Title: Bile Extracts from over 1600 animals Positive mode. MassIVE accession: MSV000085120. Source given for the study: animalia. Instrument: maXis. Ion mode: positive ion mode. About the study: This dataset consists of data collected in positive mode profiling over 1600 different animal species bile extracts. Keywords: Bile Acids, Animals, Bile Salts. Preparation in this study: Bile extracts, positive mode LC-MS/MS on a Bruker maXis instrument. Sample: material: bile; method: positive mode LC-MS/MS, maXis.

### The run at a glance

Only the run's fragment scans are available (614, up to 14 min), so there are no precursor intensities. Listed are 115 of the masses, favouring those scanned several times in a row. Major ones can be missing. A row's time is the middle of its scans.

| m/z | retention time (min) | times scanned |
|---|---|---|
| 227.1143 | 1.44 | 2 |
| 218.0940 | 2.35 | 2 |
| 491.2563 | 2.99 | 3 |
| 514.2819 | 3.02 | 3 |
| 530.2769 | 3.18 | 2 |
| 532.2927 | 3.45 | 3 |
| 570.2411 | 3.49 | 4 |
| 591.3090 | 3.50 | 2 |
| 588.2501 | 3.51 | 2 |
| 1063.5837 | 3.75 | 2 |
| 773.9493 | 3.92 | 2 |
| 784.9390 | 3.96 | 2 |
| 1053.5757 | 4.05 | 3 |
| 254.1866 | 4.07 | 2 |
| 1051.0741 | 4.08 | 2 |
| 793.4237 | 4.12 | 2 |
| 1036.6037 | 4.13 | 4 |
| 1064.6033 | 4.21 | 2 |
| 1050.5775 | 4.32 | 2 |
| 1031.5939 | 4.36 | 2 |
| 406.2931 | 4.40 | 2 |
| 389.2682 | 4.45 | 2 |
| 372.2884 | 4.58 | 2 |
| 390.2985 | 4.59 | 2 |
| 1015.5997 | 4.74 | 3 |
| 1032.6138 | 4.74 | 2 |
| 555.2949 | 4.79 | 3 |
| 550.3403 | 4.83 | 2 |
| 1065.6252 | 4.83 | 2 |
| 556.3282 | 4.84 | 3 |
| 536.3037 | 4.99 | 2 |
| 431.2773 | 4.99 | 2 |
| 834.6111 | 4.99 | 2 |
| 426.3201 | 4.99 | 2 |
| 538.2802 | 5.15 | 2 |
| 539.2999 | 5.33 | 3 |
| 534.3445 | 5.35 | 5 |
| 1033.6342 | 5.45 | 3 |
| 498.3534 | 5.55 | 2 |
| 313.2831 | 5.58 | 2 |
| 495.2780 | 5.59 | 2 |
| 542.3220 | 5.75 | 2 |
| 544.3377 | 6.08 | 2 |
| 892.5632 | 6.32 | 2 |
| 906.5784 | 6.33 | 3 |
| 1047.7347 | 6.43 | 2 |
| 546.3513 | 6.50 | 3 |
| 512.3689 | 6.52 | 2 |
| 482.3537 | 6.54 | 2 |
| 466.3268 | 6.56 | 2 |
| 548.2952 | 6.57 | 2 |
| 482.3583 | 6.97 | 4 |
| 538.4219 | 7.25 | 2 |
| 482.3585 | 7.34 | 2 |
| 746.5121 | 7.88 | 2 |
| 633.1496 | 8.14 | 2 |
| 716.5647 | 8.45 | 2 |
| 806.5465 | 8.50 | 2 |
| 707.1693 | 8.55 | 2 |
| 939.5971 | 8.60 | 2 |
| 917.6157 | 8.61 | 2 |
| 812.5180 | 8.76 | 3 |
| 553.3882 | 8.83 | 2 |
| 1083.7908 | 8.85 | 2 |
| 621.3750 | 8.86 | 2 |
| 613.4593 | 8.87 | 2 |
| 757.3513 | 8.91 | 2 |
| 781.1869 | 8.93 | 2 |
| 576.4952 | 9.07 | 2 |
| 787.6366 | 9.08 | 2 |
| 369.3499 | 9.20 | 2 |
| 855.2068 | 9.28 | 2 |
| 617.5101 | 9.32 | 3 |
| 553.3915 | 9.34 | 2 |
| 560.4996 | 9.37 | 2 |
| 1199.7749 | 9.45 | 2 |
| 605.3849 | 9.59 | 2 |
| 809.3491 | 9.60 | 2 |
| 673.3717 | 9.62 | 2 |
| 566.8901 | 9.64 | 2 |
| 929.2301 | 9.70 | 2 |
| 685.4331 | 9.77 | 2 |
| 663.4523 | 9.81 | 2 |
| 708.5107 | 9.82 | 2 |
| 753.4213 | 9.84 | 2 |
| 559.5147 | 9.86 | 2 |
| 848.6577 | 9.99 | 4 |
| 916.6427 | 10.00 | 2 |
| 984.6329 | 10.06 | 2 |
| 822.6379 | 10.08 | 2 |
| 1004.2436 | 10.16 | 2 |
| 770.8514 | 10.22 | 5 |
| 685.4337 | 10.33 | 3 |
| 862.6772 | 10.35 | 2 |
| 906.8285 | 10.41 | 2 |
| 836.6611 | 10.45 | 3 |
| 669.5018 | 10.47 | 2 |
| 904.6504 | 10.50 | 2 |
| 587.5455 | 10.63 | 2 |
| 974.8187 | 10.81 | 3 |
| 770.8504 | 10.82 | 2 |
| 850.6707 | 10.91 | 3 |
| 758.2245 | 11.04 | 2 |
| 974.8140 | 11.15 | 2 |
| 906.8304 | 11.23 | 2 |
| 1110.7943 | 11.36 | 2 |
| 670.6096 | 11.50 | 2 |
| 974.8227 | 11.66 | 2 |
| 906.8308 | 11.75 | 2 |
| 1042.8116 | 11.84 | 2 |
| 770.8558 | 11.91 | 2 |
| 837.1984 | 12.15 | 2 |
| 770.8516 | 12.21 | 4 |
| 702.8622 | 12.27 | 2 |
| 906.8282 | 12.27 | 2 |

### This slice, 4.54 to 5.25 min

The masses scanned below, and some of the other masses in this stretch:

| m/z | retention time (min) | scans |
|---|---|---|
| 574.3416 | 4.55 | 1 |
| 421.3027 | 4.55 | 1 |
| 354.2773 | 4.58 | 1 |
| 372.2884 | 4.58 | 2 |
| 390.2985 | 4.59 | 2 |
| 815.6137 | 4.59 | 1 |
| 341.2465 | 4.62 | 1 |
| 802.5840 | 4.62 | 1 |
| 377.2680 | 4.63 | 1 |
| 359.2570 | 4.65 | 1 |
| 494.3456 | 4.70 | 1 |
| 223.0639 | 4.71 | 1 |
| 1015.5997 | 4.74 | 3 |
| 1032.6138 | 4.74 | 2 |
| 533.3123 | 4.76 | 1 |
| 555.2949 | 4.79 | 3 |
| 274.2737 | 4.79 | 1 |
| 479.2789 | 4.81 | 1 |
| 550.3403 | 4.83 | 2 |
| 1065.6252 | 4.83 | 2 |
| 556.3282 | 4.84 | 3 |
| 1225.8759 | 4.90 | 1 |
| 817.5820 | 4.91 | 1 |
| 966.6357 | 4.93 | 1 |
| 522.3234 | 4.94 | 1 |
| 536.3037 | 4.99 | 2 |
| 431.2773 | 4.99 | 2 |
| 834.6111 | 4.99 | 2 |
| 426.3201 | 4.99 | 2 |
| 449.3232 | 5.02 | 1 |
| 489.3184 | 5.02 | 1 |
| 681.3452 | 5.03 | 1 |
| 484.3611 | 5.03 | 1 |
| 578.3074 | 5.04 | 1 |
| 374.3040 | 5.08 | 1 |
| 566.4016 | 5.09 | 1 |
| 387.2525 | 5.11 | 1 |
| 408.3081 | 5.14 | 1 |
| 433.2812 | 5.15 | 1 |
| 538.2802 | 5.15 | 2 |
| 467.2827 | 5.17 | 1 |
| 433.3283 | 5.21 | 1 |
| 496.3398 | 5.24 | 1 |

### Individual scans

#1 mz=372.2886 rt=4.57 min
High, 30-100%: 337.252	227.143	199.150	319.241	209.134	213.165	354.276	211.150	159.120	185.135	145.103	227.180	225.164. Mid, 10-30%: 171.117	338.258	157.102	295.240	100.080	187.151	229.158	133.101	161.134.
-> Ion formula probably C24H38NO2+. Estimated probability 0.87.
Annotated peaks:
  133.101 C10H13+
  145.103 C11H13+
  157.102 C12H13+
  161.134 C12H17+
  171.117 C13H15+
  185.135 C14H17+
  187.151 C14H19+
  199.150 C15H19+
  211.150 C16H19+
  213.165 C16H21+
  225.164 C17H21+
  227.143 C16H19O+
  227.180 C17H23+
  229.158 C16H21O+
  295.240 C22H31+ (C2H7NO2 lost)
  319.241 C24H31+ (2 H2O + NH3 lost)
  337.252 C24H33O+ (H2O + NH3 lost)

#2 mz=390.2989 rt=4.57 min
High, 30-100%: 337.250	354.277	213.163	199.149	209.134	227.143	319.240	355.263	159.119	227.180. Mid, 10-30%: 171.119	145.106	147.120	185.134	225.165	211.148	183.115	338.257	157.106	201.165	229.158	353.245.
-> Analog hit: glycocholic acid | CC(CCC(=O)NCC(=O)O)C1CCC2C3C(O)CC4CC(O)CCC4(C)C3CC(O)C12C | [M+H-H2O]+ | delta -58.0055 | -C2H2O2. Ion formula C24H40NO3+. The formula is firmer than the structure.
Annotated peaks:
  159.119 C12H15+
  171.119 C13H15+
  183.115 C14H15+
  185.134 C14H17+
  199.149 C15H19+
  201.165 C15H21+
  209.134 C16H17+
  211.148 C16H19+
  213.163 C16H21+
  227.180 C17H23+
  229.158 C16H21O+
  319.240 C24H31+
  337.250 C24H33O+ (2 H2O + NH3 lost)
  354.277 C24H36NO+ (2 H2O lost)

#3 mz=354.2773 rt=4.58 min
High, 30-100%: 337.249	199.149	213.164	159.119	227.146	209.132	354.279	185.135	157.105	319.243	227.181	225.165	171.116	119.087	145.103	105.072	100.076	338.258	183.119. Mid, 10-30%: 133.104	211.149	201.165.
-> Ion formula probably C24H36NO+. Estimated probability 0.56.
Annotated peaks:
  100.076 C5H10NO+
  105.072 C8H9+
  119.087 C9H11+
  145.103 C11H13+
  171.116 C13H15+
  183.119 C14H15+
  185.135 C14H17+
  199.149 C15H19+
  201.165 C15H21+
  209.132 C16H17+
  211.149 C16H19+
  213.164 C16H21+
  225.165 C17H21+
  227.146 C16H19O+
  227.181 C17H23+
  319.243 C24H31+ (H2O + NH3 lost)
  354.279 C24H36NO+ precursor
Ranked candidates for C24H39NO3 [M+H-2H2O]+:
  CC(CCC(N)=O)C1CCC2C3CCC4CC(=O)CCC4(C)C3CC(O)C12C (in silico) 14%
  none of these 86%

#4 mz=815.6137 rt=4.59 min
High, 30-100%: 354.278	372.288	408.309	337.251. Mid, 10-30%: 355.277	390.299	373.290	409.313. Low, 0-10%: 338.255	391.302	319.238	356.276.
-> Composition C48H83N2O8+; not identified further. Estimated probability 0.92.
Annotated peaks:
  319.238 C19H31N2O2+
  355.277 C23H35N2O+

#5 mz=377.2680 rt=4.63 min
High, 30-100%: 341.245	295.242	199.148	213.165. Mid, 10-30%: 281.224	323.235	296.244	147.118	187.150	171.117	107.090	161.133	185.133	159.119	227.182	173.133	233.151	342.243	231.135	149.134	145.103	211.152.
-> Composition C23H37O4+; not identified further. Estimated probability 1.00.
Annotated peaks:
  145.103 C11H13+
  147.118 C11H15+
  149.134 C11H17+
  159.119 C12H15+
  161.133 C12H17+
  171.117 C13H15+
  173.133 C13H17+
  185.133 C14H17+
  187.150 C14H19+
  199.148 C15H19+
  213.165 C16H21+
  227.182 C17H23+
  295.242 C22H31+
  323.235 C23H31O+ (3 H2O lost)
  341.245 C23H33O2+ (2 H2O lost)

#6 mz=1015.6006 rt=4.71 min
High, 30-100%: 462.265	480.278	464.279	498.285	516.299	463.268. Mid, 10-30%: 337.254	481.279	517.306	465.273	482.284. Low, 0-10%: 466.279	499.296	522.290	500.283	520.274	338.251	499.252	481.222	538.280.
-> Ion formula probably C54H88NaO16+. Another ion of the same compound would help confirm this. Estimated probability 0.71.

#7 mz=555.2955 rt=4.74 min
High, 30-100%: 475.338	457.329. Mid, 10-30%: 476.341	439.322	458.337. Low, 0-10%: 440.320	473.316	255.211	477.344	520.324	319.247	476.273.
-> Likely formula C27H48O8S ([M+Na]+, ion C27H48NaO8S+). Estimated probability 0.92.
Annotated peaks:
  457.329 C27H46NaO4+ (H2O4S lost)
  473.316 C25H45O8+ (C2H3NaS lost)
  475.338 C27H48NaO5+ (SO3 lost)

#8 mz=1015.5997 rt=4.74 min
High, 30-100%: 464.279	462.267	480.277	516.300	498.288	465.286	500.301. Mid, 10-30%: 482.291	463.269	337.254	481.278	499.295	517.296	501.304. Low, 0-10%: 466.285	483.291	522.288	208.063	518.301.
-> Ion formula probably C54H88NaO16+. Another ion of the same compound would help confirm this. Estimated probability 0.72.

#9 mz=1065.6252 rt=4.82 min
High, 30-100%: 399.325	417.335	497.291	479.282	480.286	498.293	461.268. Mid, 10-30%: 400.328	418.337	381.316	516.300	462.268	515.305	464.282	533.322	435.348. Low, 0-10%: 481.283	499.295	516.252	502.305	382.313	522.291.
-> Composition C54H97O16S2+; not identified further. Estimated probability 1.00.
Annotated peaks:
  399.325 C27H43O2+
  417.335 C27H45O3+
  461.268 C30H37O4+
Ranked candidates for C27H48O8S [2M+H]+:
  5b-Cyprinol sulfate, CC(CCCC(CO)COS(=O)(=O)O)C1CCC2C3C(O)CC4CC(O)CCC4(C)C3CC(O)C12C 24%
  CC(CCCC(CO)COS(=O)(=O)O)C1CCC2C3C(O)CC4CC(O)CCC4(C)C3C(O)CC12C 7%
  CC(CCCC(C)(O)COS(=O)(=O)O)C1CCC2C3C(O)CC4CC(O)CCC4(C)C3CC(O)C12C 3%
  none of these 66%

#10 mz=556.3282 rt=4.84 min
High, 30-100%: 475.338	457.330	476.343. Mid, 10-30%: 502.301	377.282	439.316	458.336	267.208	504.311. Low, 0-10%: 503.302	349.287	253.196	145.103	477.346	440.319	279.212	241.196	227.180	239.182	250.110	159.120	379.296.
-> [M+H-H2O]+ of C29H51NO8S; a weak lead is CC(CCC(O)C(C)C(=O)NCCS(=O)(=O)O)C1CCC2C3C(O)CC4CC(O)CCC4(C)C3CC(O)C12C or something close to it. A better scan would help confirm this. Estimated probability 0.64.
Annotated peaks:
  145.103 C11H13+
  159.120 C9H19S+
  227.180 C17H23+
  241.196 C18H25+
  253.196 C19H25+
  349.287 C26H37+
  377.282 C27H37O+
  457.330 C29H45O4+
  458.336 C25H48NO4S+ (C4H2O3 lost)
  475.338 C29H47O5+ (H3NO2S lost)
  502.301 C29H44NO4S+ (3 H2O lost)

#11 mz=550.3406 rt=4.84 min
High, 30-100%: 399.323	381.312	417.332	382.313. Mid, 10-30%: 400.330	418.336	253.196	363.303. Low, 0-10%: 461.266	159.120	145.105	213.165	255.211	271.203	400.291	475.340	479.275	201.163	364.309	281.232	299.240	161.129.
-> Appears at about the same time as scan 7, and the two masses fit one molecule, C27H48O8S, as [M+Na]+ there and [M+NH4]+ here. That would make the ion C27H52NO8S+.

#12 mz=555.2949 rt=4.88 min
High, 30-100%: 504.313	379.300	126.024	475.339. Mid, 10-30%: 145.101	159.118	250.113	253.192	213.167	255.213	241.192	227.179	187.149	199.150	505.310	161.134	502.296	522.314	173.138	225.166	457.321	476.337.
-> Likely formula C27H48O8S ([M+Na]+, ion C27H48NaO8S+). A better scan would help confirm this. Estimated probability 0.74.
Annotated peaks:
  159.118 C12H15+
  161.134 C12H17+
  173.138 C10H21S+
  187.149 C14H19+
  199.150 C15H19+
  457.321 C25H45O7+ (C2H3NaOS lost)
  475.339 C27H48NaO5+ (SO3 lost)
  505.310 C27H46NaO7+ (H2OS lost)

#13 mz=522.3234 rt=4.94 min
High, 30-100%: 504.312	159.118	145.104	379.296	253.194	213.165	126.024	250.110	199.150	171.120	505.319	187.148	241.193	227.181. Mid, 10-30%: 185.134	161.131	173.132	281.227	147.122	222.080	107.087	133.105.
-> Level 3: related to the [M+H-2H2O]+ ion of Anhydroscymnol, CC(CCC1OCC1CO)C1CCC2C3C(O)CC4CC(O)CCC4(C)C3CC(O)C12C, with +C2H5NO2S (+107.0041 Da). That gives C29H48NO5S+. The scaffold is a hypothesis.
Annotated peaks:
  107.087 C8H11+
  133.105 C7H17S+
  145.104 C8H17S+
  147.122 C8H19S+
  159.118 C12H15+
  161.131 C12H17+
  171.120 C10H19S+
  173.132 C13H17+
  187.148 C14H19+
  213.165 C16H21+
  253.194 C19H25+
  281.227 C21H29+
  504.312 C29H46NO4S+ (H2O lost)

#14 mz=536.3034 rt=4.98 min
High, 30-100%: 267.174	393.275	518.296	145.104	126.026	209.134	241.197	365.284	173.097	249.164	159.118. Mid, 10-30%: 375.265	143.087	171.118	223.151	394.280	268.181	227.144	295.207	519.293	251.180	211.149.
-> Composition C29H46NO6S+; not identified further. Estimated probability 0.95.
Annotated peaks:
  143.087 C11H11+
  145.104 C8H17S+
  159.118 C12H15+
  171.118 C13H15+
  173.097 C12H13O+
  209.134 C16H17+
  211.149 C16H19+
  227.144 C16H19O+
  249.164 C19H21+
  251.180 C19H23+
  267.174 C19H23O+
  365.284 C26H37O+
  518.296 C29H44NO5S+ (H2O lost)

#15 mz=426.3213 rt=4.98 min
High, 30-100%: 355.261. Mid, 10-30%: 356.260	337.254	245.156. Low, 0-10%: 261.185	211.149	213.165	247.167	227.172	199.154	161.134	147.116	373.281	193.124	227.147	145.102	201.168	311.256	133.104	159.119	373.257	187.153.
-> Composition C24H44NO5+; not identified further. A better scan would help confirm this. Estimated probability 0.97.
Annotated peaks:
  145.102 C11H13+
  147.116 C11H15+
  161.134 C12H17+
  193.124 C12H17O2+
  211.149 C16H19+
  213.165 C16H21+
  311.256 C19H35O3+
  337.254 C24H33O+
  355.261 C24H35O2+
  356.260 C23H34NO2+

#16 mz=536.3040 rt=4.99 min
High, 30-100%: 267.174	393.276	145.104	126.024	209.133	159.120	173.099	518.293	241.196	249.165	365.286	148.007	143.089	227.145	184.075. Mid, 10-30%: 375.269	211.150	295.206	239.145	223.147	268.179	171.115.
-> Mass differences fit H2O to 518.293. Candidate ion formulas, none certain: C29H46NO6S+ 0.50. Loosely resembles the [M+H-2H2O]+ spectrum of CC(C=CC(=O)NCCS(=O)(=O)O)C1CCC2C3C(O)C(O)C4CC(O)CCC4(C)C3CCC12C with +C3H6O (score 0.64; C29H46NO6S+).

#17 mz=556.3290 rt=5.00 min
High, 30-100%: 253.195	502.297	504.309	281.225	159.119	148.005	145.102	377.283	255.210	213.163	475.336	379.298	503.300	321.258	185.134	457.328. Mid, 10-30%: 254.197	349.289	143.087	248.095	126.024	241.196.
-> Composition C29H50NO7S+; not identified further. Estimated probability 0.99.
Annotated peaks:
  126.024 C2H8NO3S+
  143.087 C11H11+
  145.102 C11H13+
  159.119 C12H15+
  213.163 C16H21+
  241.196 C18H25+
  248.095 C10H18NO4S+
  253.195 C19H25+
  255.210 C19H27+
  281.225 C21H29+
  349.289 C26H37+
  377.283 C27H37O+
  379.298 C27H39O+
  457.328 C29H45O4+
  502.297 C29H44NO4S+ (3 H2O lost)

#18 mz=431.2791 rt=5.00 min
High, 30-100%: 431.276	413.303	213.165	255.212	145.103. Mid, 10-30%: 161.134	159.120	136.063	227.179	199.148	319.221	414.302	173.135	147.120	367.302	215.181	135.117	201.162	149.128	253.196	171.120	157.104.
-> Ion formula probably C24H40NaO5+. A better scan would help confirm this.

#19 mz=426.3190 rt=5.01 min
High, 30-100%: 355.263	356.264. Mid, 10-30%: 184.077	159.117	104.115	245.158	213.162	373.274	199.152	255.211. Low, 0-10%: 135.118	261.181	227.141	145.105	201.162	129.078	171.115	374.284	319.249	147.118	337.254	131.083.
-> Composition C24H44NO5+; not identified further. Estimated probability 0.97.
Annotated peaks:
  135.118 C10H15+
  147.118 C11H15+
  159.117 C12H15+
  184.077 C12H10NO+
  213.162 C16H21+
  319.249 C17H35O5+
  337.254 C24H33O+
  355.263 C24H35O2+
  373.274 C24H37O3+ (2 H2O + NH3 lost)

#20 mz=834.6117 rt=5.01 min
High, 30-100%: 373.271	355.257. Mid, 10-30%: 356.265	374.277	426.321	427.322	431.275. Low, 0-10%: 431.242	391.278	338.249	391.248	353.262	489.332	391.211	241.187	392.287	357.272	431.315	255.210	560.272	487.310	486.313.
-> Composition C48H84NO10+; not identified further. Estimated probability 0.95.
Annotated peaks:
  255.210 C19H27+
  338.249 C23H32NO+
  373.271 C24H37O3+
  391.211 C22H31O6+
  391.248 C23H35O5+
  427.322 C28H43O3+
  431.275 C33H35+
  431.315 C27H43O4+
  487.310 C29H43O6+

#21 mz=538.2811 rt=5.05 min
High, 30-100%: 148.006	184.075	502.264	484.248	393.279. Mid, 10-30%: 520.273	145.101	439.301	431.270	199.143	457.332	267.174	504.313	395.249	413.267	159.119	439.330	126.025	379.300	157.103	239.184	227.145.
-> Mass differences fit H2O to 520.273, 2 H2O to 502.264.

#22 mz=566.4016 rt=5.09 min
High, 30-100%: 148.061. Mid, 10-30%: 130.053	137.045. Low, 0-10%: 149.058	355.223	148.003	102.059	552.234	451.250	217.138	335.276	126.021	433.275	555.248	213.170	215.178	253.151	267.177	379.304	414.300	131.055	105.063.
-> Likely formula C32H55NO7 ([M+H]+, ion C32H56NO7+). A better scan would help confirm this. Estimated probability 0.80.
Annotated peaks:
  126.021 C5H4NO3+
  137.045 C4H9O5+
  148.061 C5H10NO4+
  215.178 C16H23+
  267.177 C19H23O+
  379.304 C20H43O6+

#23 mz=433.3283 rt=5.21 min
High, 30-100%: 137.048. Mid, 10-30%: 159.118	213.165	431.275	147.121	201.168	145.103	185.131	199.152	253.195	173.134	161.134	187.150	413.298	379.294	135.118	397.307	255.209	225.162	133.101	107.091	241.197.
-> Ion formula probably C27H45O4+. Much of the strong signal is not assigned to this ion.

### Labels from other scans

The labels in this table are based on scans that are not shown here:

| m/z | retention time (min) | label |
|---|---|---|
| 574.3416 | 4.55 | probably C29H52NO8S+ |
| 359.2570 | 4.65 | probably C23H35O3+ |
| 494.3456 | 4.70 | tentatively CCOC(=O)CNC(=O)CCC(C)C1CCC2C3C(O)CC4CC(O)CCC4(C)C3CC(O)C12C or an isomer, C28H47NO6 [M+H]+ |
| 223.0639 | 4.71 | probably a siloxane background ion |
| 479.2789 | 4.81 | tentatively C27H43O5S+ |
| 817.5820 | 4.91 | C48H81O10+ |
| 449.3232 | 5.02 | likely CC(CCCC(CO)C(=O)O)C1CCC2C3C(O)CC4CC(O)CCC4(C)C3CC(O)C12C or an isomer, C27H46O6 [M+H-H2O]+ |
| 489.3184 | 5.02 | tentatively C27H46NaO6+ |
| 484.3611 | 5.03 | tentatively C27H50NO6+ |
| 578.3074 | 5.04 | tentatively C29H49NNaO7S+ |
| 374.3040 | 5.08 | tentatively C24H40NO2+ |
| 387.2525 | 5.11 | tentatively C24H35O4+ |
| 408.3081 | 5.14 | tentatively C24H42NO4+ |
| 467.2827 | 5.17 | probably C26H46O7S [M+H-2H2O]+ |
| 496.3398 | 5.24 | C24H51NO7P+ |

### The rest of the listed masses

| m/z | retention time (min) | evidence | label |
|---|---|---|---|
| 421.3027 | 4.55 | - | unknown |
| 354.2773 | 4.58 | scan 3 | tentatively C24H36NO+ |
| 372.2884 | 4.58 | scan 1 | tentatively C24H38NO2+ |
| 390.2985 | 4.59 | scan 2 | C24H40NO3+ |
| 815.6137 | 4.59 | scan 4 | C48H83N2O8+ |
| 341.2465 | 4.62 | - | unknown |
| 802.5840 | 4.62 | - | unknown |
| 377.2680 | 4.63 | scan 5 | C23H37O4+ |
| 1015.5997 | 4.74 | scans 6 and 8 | tentatively C54H88NaO16+ |
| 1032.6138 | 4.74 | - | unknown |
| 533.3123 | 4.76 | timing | probably [M+H]+ of the molecule that gives 555.2949 (C27H48O8S) |
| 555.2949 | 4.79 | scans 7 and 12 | probably C27H48O8S [M+Na]+ |
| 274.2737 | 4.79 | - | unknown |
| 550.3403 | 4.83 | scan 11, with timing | probably [M+NH4]+ of the molecule that gives 555.2949 (C27H48O8S) |
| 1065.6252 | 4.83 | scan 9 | C54H97O16S2+ |
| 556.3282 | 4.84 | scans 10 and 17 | tentatively CC(CCC(O)C(C)C(=O)NCCS(=O)(=O)O)C1CCC2C3C(O)CC4CC(O)CCC4(C)C3CC(O)C12C or an isomer, C29H51NO8S [M+H-H2O]+ |
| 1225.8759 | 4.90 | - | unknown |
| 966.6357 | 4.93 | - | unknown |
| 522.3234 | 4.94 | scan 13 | C29H48NO5S+ |
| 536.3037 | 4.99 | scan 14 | C29H46NO6S+ |
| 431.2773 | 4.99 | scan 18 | tentatively C24H40NaO5+ |
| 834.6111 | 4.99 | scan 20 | C48H84NO10+ |
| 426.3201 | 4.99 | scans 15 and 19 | probably C24H44NO5+ |
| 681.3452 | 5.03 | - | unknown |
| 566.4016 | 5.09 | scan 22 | probably C32H55NO7 [M+H]+ |
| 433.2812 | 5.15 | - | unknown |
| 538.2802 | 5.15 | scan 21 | unknown |
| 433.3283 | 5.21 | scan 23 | tentatively C27H45O4+ (the spectrum may be mixed) |

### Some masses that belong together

- At 4.79 min, 3 masses probably come from one molecule, C27H48O8S: 555.2949 [M+Na]+, 533.3123 [M+H]+ and 550.3403 [M+NH4]+.